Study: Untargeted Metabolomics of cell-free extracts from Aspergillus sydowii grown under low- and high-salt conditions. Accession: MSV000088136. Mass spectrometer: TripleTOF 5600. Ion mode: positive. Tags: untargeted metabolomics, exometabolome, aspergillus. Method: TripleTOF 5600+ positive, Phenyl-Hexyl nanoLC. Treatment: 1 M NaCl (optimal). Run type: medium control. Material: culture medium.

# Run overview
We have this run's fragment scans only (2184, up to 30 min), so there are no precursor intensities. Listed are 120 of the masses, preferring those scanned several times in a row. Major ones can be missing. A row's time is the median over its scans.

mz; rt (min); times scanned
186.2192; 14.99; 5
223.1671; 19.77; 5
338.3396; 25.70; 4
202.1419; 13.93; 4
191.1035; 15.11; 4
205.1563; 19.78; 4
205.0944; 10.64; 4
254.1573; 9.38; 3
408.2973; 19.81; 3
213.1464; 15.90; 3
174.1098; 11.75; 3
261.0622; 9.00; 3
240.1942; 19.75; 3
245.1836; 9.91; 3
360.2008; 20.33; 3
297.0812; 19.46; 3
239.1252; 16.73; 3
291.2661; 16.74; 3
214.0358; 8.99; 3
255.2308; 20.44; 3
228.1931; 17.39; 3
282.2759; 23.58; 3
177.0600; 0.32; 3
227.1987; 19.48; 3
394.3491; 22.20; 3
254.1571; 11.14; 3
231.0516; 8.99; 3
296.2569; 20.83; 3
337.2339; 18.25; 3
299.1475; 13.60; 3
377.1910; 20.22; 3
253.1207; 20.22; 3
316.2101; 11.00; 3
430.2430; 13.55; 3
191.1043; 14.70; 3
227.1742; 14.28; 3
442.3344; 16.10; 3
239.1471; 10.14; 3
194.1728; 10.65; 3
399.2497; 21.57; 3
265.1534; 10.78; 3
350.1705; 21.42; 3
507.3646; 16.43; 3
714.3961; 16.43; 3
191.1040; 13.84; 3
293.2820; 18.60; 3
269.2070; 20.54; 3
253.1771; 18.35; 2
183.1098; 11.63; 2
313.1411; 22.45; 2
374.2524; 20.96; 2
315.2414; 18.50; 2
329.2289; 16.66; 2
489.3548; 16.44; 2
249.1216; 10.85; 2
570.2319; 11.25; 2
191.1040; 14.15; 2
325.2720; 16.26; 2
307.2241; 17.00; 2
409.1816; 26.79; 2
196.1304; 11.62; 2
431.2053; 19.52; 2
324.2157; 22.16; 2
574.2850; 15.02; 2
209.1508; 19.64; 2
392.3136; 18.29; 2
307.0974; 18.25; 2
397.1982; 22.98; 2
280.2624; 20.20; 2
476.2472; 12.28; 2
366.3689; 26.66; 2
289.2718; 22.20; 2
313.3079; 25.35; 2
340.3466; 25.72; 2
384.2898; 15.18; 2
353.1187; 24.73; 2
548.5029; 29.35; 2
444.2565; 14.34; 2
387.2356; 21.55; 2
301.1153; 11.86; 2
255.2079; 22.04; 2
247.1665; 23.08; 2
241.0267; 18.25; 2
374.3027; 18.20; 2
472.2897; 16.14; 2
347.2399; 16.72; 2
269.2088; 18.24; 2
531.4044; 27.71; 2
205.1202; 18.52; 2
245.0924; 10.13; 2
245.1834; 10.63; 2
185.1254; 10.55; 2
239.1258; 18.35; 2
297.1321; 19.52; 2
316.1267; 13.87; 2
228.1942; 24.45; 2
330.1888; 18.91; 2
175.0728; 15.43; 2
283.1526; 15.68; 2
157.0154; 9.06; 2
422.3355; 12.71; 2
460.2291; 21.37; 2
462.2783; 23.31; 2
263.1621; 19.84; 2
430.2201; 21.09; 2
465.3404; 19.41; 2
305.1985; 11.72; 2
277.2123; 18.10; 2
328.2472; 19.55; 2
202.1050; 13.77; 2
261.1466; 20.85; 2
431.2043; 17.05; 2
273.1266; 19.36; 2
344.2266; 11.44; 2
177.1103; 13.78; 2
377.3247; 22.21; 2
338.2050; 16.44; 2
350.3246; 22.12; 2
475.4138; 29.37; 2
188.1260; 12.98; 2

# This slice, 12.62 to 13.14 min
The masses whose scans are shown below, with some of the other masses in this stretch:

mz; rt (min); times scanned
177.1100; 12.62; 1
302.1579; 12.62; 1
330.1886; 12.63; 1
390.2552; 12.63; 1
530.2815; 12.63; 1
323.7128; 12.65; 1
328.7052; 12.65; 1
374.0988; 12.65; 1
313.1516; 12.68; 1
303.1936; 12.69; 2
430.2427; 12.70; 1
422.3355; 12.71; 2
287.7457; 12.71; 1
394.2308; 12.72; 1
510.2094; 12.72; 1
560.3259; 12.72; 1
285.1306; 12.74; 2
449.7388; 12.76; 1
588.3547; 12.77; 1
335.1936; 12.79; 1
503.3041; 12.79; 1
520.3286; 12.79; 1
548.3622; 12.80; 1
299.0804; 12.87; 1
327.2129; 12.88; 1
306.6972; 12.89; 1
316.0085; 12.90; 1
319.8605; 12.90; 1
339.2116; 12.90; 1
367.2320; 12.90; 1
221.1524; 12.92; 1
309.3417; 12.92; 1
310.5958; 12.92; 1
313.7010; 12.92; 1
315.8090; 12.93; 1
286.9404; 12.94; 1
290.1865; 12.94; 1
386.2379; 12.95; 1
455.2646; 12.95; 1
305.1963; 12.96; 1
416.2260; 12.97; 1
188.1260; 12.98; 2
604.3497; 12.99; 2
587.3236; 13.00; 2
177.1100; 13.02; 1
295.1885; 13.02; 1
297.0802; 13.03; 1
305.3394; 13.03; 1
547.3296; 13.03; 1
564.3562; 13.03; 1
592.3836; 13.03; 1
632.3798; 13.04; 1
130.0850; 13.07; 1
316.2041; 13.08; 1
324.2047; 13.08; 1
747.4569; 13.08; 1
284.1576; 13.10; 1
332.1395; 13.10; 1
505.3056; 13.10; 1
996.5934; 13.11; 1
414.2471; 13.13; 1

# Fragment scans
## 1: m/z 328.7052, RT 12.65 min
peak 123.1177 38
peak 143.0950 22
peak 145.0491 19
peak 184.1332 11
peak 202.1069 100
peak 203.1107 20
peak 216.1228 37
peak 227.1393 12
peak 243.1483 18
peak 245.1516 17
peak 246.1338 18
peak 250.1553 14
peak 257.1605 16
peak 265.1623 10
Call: Small ions: 123.1177 C9H15+.

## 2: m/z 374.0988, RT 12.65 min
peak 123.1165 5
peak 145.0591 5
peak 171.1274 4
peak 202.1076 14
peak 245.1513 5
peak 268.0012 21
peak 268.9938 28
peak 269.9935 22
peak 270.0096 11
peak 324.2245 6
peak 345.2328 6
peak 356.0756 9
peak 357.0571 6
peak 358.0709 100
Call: Tentative formulas, best first: C15H18F2N3O4S+ 0.60. Top candidate: [M+H]+ of C15H17F2N3O4S. Assuming C15H18F2N3O4S+: fragment formulas: 358.0709 C14H14F2N3O4S+, 145.0591 C6H7F2N2+, 123.1165 C9H15+.

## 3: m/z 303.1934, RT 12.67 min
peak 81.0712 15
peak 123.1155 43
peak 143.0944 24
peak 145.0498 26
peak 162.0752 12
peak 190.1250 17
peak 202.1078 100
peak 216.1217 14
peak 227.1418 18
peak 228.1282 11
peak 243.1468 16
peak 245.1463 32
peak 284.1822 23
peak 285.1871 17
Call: Mass differences fit H2O to 285.1871. Small ions: 81.0712 C6H9+.

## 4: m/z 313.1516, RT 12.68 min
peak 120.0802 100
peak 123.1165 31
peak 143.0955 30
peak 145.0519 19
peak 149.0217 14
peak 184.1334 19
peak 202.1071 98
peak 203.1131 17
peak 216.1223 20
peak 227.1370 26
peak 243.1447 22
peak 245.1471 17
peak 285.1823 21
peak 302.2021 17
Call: Likely Phe-Phe, NC(Cc1ccccc1)C(=O)NC(Cc1ccccc1)C(=O)O or a close isomer (C18H20N2O3, [M+H]+).

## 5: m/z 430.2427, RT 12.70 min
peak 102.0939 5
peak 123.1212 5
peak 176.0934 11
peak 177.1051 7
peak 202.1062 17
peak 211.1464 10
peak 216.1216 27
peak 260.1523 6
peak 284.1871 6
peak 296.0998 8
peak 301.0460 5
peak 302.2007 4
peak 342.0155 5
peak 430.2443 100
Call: Mass differences fit C6H10O4 to 284.1871.

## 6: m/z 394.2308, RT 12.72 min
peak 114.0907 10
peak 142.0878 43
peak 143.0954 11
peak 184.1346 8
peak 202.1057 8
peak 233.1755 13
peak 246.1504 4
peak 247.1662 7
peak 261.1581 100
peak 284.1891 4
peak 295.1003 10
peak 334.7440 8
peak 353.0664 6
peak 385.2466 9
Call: Likely formula C20H31N3O5 ([M+H]+, ion C20H32N3O5+). Likely class: Carboxylic acids and derivatives.
Fragment ions:
114.0907 C6H12NO+
142.0878 C7H12NO2+
184.1346 C10H18NO2+
233.1755 C12H25O4+
246.1504 C15H20NO2+
247.1662 C11H23N2O4+

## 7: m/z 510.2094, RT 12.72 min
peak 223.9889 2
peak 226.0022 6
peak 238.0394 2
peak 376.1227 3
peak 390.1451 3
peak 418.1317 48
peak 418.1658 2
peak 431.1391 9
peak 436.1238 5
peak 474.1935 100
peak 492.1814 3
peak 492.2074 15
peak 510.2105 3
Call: Tentative composition C28H32NO8+.
Fragment ions:
474.1935 C28H28NO6+ (loss of 2 H2O)
492.2074 C28H30NO7+ (loss of H2O)
510.2105 C28H32NO8+ (precursor)

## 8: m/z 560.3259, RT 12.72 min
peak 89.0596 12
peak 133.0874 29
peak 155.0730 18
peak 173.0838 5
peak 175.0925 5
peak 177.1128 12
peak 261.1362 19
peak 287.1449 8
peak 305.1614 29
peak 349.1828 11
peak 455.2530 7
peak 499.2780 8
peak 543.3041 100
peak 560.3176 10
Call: Tentative composition C24H50NO13+.
Fragment ions:
89.0596 C4H9O2+
133.0874 C6H13O3+
177.1128 C8H17O4+
261.1362 C12H21O6+
287.1449 C21H19O+
305.1614 C14H25O7+
455.2530 C20H39O11+
499.2780 C22H43O12+ (loss of C2H7NO)
543.3041 C24H47O13+ (loss of NH3)

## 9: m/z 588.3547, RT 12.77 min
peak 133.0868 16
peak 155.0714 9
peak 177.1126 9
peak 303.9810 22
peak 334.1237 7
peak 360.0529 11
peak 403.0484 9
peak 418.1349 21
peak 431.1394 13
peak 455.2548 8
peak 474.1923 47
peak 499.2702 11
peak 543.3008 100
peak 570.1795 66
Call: Tentative composition C26H54NO13+. The call may need more than this one scan.

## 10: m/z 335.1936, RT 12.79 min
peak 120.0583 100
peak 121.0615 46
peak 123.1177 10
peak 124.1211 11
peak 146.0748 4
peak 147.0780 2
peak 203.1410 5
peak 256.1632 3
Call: Small ions: 123.1177 C9H15+. Tentative formulas, best first: C18H27N2O4+ 0.34.

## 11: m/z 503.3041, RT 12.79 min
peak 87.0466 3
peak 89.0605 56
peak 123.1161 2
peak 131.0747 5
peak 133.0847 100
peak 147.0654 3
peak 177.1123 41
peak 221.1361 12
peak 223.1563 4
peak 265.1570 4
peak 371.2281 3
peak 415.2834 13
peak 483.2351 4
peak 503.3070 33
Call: C22H46O12, seen as [M+H]+. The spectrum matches undecaethylene glycol, OCCOCCOCCOCCOCCOCCOCCOCCOCCOCCOCCO (MSI level 2). Compound class: Organooxygen compounds.
Fragment ions:
89.0605 C4H9O2+ (piece *CCOCCO)
177.1123 C8H17O4+ (piece *CCOCCOCCOCCO)
503.3070 C22H47O12+ (precursor)

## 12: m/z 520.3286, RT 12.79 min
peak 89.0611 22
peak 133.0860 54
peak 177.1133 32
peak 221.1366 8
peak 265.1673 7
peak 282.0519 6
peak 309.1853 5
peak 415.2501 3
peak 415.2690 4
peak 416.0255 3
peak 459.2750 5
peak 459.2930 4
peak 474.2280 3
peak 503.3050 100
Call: Elutes with scan 11, and together they fit one molecule, C22H46O12, as [M+H]+ there and [M+NH4]+ here. [M+NH4]+ of C22H46O12, probably undecaethylene glycol, OCCOCCOCCOCCOCCOCCOCCOCCOCCOCCOCCO.
Chance of each structure for C22H46O12 [M+NH4]+:
82% undecaethylene glycol, OCCOCCOCCOCCOCCOCCOCCOCCOCCOCCOCCO
18% not listed
Fragment ions:
89.0611 C4H9O2+ (piece *CCOCCO)
133.0860 C6H13O3+ (piece *CCOCCOCCO)
177.1133 C8H17O4+ (piece *CCOCCOCCOCCO)
265.1673 C12H25O6+ (piece *CCOCCOCCOCCOCCOCCO)
503.3050 C22H47O12+ (loss of NH3)

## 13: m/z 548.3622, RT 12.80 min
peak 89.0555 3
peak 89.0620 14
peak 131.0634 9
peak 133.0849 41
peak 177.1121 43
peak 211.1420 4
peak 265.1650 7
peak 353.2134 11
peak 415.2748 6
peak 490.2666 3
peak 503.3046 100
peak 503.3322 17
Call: Tentative composition C24H54NO12+. Likely class: Organooxygen compounds. A better scan would help confirm this.
Chance of each structure for C24H50O12 [M+NH4]+:
10% CCOCCOCCOCCOCCOCCOCCOCCOCCOCCOCCOCCO (in silico)
90% not listed
Fragment ions:
133.0849 C6H13O3+
177.1121 C8H17O4+
265.1650 C12H25O6+
415.2748 C22H39O7+
503.3046 C22H47O12+ (loss of C2H7N)

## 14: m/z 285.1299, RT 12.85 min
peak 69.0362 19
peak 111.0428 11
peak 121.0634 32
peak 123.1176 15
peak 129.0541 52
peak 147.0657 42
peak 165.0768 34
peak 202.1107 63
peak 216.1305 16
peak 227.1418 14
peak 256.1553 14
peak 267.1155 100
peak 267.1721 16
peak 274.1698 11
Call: Tentative composition C14H21O6+. A better scan would help confirm this.

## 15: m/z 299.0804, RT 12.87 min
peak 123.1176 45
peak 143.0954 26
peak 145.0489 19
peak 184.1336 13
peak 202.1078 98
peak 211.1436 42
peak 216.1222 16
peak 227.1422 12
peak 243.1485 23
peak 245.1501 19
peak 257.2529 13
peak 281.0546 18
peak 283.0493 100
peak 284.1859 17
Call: Small ions: 123.1176 C9H15+.

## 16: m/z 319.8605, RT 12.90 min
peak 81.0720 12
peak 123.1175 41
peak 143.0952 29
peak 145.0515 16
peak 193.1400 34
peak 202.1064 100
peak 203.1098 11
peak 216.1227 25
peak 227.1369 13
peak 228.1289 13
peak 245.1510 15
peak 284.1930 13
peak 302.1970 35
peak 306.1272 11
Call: Unassigned.

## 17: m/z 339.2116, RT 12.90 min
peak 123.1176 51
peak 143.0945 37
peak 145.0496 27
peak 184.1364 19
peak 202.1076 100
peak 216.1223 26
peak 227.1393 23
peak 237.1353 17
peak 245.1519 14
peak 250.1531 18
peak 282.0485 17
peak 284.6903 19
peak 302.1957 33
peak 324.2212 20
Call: Small ions: 123.1176 C9H15+.

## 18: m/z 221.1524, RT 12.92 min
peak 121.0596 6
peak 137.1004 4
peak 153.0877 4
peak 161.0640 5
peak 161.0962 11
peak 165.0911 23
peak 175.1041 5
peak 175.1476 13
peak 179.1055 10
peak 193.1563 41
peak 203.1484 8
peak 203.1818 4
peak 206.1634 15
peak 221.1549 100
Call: The ion is C14H21O2+. A better scan would help confirm this.

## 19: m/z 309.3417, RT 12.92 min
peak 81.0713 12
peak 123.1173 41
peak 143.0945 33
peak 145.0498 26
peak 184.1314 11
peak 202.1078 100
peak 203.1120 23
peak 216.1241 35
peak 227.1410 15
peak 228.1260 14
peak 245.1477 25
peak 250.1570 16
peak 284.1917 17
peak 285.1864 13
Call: Small ions: 81.0713 C6H9+.

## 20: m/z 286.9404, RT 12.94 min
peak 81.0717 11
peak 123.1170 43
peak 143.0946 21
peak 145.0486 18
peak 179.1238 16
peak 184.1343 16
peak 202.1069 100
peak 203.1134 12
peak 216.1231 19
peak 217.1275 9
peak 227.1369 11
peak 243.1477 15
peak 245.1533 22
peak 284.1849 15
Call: Small ions: 81.0717 C6H9+.

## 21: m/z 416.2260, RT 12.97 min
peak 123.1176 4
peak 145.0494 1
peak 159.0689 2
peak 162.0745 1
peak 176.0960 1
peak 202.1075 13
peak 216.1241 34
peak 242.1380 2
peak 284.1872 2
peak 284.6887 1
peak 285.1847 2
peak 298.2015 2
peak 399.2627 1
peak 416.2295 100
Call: Likely formula C20H33NO8 ([M+H]+, ion C20H34NO8+).
Chance of each structure for C20H33NO8 [M+H]+:
17% COC(=O)CCC(=O)OCCN1C(C)(C)CC(OC(=O)CCC(=O)O)CC1(C)C (in silico)
83% not listed
Fragment ions:
123.1176 C9H15+
202.1075 C9H16NO4+
216.1241 C10H18NO4+
242.1380 C12H20NO4+
284.1872 C15H26NO4+
285.1847 C19H25O2+
298.2015 C16H28NO4+
416.2295 C20H34NO8+ (precursor)

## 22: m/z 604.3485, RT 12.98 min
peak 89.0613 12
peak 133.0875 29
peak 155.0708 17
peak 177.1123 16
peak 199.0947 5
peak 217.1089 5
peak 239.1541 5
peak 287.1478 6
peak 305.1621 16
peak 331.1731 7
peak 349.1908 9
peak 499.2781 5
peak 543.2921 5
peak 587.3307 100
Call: Likely formula C26H50O14 ([M+NH4]+, ion C26H54NO14+).
Fragment ions:
89.0613 C4H9O2+
133.0875 C6H13O3+
155.0708 C8H11O3+
177.1123 C8H17O4+
217.1089 C10H17O5+
287.1478 C14H23O6+
305.1621 C14H25O7+
499.2781 C22H43O12+
587.3307 C26H51O14+ (loss of NH3)

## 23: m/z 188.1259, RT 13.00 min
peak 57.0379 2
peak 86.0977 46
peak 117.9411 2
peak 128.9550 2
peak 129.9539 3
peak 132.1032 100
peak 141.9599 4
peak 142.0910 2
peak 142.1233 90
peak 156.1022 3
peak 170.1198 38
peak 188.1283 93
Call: Likely formula C9H17NO3 ([M+H]+, ion C9H18NO3+). Likely class: Carboxylic acids and derivatives.
Fragment ions:
86.0977 C5H12N+
132.1032 C6H14NO2+ (loss of C3H4O)
142.1233 C8H16NO+ (loss of CH2O2)
170.1198 C9H16NO2+ (loss of H2O)
188.1283 C9H18NO3+ (precursor)

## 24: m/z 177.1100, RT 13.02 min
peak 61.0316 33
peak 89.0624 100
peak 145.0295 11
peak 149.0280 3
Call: The ion is C8H17O4+. May be an in-source fragment. Some main peaks are unassigned, so the spectrum may be mixed.

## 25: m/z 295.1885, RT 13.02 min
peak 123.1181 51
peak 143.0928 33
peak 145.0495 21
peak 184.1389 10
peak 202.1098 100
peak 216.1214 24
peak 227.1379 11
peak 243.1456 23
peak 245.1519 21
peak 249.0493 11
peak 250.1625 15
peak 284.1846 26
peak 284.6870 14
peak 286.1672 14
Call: Small ions: 123.1181 C9H15+.

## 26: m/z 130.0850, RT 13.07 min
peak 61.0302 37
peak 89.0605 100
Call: The ion is C6H12NO2+.
Fragment ions:
61.0302 C2H5O2+ (loss of C4H7N)
89.0605 C4H9O2+ (loss of C2H3N)

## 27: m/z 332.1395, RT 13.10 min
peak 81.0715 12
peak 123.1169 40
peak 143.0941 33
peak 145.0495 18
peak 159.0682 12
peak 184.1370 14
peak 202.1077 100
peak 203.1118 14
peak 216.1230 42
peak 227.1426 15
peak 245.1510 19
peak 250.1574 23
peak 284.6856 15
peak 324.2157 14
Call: Small ions: 81.0715 C6H9+.

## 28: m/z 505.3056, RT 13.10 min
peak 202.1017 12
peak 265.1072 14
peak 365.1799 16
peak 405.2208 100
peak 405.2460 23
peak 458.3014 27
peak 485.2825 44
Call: Tentative formulas, best first: C28H45N2O4S+ 0.09.

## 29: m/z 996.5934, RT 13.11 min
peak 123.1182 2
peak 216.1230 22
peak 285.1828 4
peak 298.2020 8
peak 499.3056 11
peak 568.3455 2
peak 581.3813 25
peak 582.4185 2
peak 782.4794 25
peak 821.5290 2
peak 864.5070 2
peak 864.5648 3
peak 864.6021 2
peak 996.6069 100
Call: Mass differences fit C5H8O4 to 864.5648. Small ions: 123.1182 C9H15+.

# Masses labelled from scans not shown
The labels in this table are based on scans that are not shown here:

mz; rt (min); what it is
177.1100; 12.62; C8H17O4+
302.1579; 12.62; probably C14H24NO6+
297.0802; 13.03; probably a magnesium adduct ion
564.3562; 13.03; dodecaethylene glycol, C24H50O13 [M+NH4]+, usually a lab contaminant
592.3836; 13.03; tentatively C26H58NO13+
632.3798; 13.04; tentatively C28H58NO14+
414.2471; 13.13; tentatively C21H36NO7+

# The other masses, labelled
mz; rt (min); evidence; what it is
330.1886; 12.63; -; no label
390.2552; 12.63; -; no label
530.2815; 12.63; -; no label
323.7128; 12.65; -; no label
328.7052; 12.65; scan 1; no label
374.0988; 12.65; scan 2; no label
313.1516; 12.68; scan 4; likely Phe-Phe or an isomer, C18H20N2O3 [M+H]+
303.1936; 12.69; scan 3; no label
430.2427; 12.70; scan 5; no label
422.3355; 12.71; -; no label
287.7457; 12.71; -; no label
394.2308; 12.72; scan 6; probably C20H31N3O5 [M+H]+
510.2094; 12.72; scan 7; tentatively C28H32NO8+
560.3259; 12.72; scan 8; tentatively C24H50NO13+
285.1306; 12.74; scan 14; tentatively C14H21O6+
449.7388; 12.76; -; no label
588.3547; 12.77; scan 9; tentatively C26H54NO13+
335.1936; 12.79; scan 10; no label
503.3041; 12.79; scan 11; putatively undecaethylene glycol, C22H46O12 [M+H]+, usually a lab contaminant
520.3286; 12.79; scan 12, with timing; probably [M+NH4]+ of the molecule that gives 503.3041 (putatively undecaethylene glycol), usually a lab contaminant
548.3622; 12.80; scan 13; tentatively C24H54NO12+
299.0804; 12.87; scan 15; no label
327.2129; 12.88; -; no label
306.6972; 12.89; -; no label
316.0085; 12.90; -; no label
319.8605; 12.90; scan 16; no label
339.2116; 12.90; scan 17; no label
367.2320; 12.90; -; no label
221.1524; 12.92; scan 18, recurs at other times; probably C14H21O2+ (perhaps background, or a peak's tail)
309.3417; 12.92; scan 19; no label
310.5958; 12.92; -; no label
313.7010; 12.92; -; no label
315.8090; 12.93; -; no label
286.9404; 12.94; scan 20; no label
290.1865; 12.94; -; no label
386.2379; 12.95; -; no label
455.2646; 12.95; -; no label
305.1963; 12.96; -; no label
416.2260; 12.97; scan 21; probably C20H33NO8 [M+H]+
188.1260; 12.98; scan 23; probably C9H17NO3 [M+H]+
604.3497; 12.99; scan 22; probably C26H50O14 [M+NH4]+
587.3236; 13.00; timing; probably [M+H]+ of the molecule that gives 604.3497 (C26H50O14)
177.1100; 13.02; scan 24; probably C8H17O4+ (the spectrum may be mixed)
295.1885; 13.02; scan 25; no label
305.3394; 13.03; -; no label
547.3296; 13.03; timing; probably [M+H]+ of the molecule that gives 564.3562 (dodecaethylene glycol), usually a lab contaminant
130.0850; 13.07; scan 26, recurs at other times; C6H12NO2+ (perhaps background, or a peak's tail)
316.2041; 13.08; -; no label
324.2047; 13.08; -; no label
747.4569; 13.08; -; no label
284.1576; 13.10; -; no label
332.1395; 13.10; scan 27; no label
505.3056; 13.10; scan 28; no label
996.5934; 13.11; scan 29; no label

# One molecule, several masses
- At 12.79 min, 2 masses probably come from one molecule, putatively undecaethylene glycol (C22H46O12), usually a lab contaminant: 503.3041 [M+H]+ and 520.3286 [M+NH4]+.
- At 12.99 min, 2 masses probably come from one molecule, C26H50O14: 604.3497 [M+NH4]+ and 587.3236 [M+H]+.
- At 13.03 min, 2 masses probably come from one molecule, dodecaethylene glycol (C24H50O13), usually a lab contaminant: 564.3562 [M+NH4]+ and 547.3296 [M+H]+.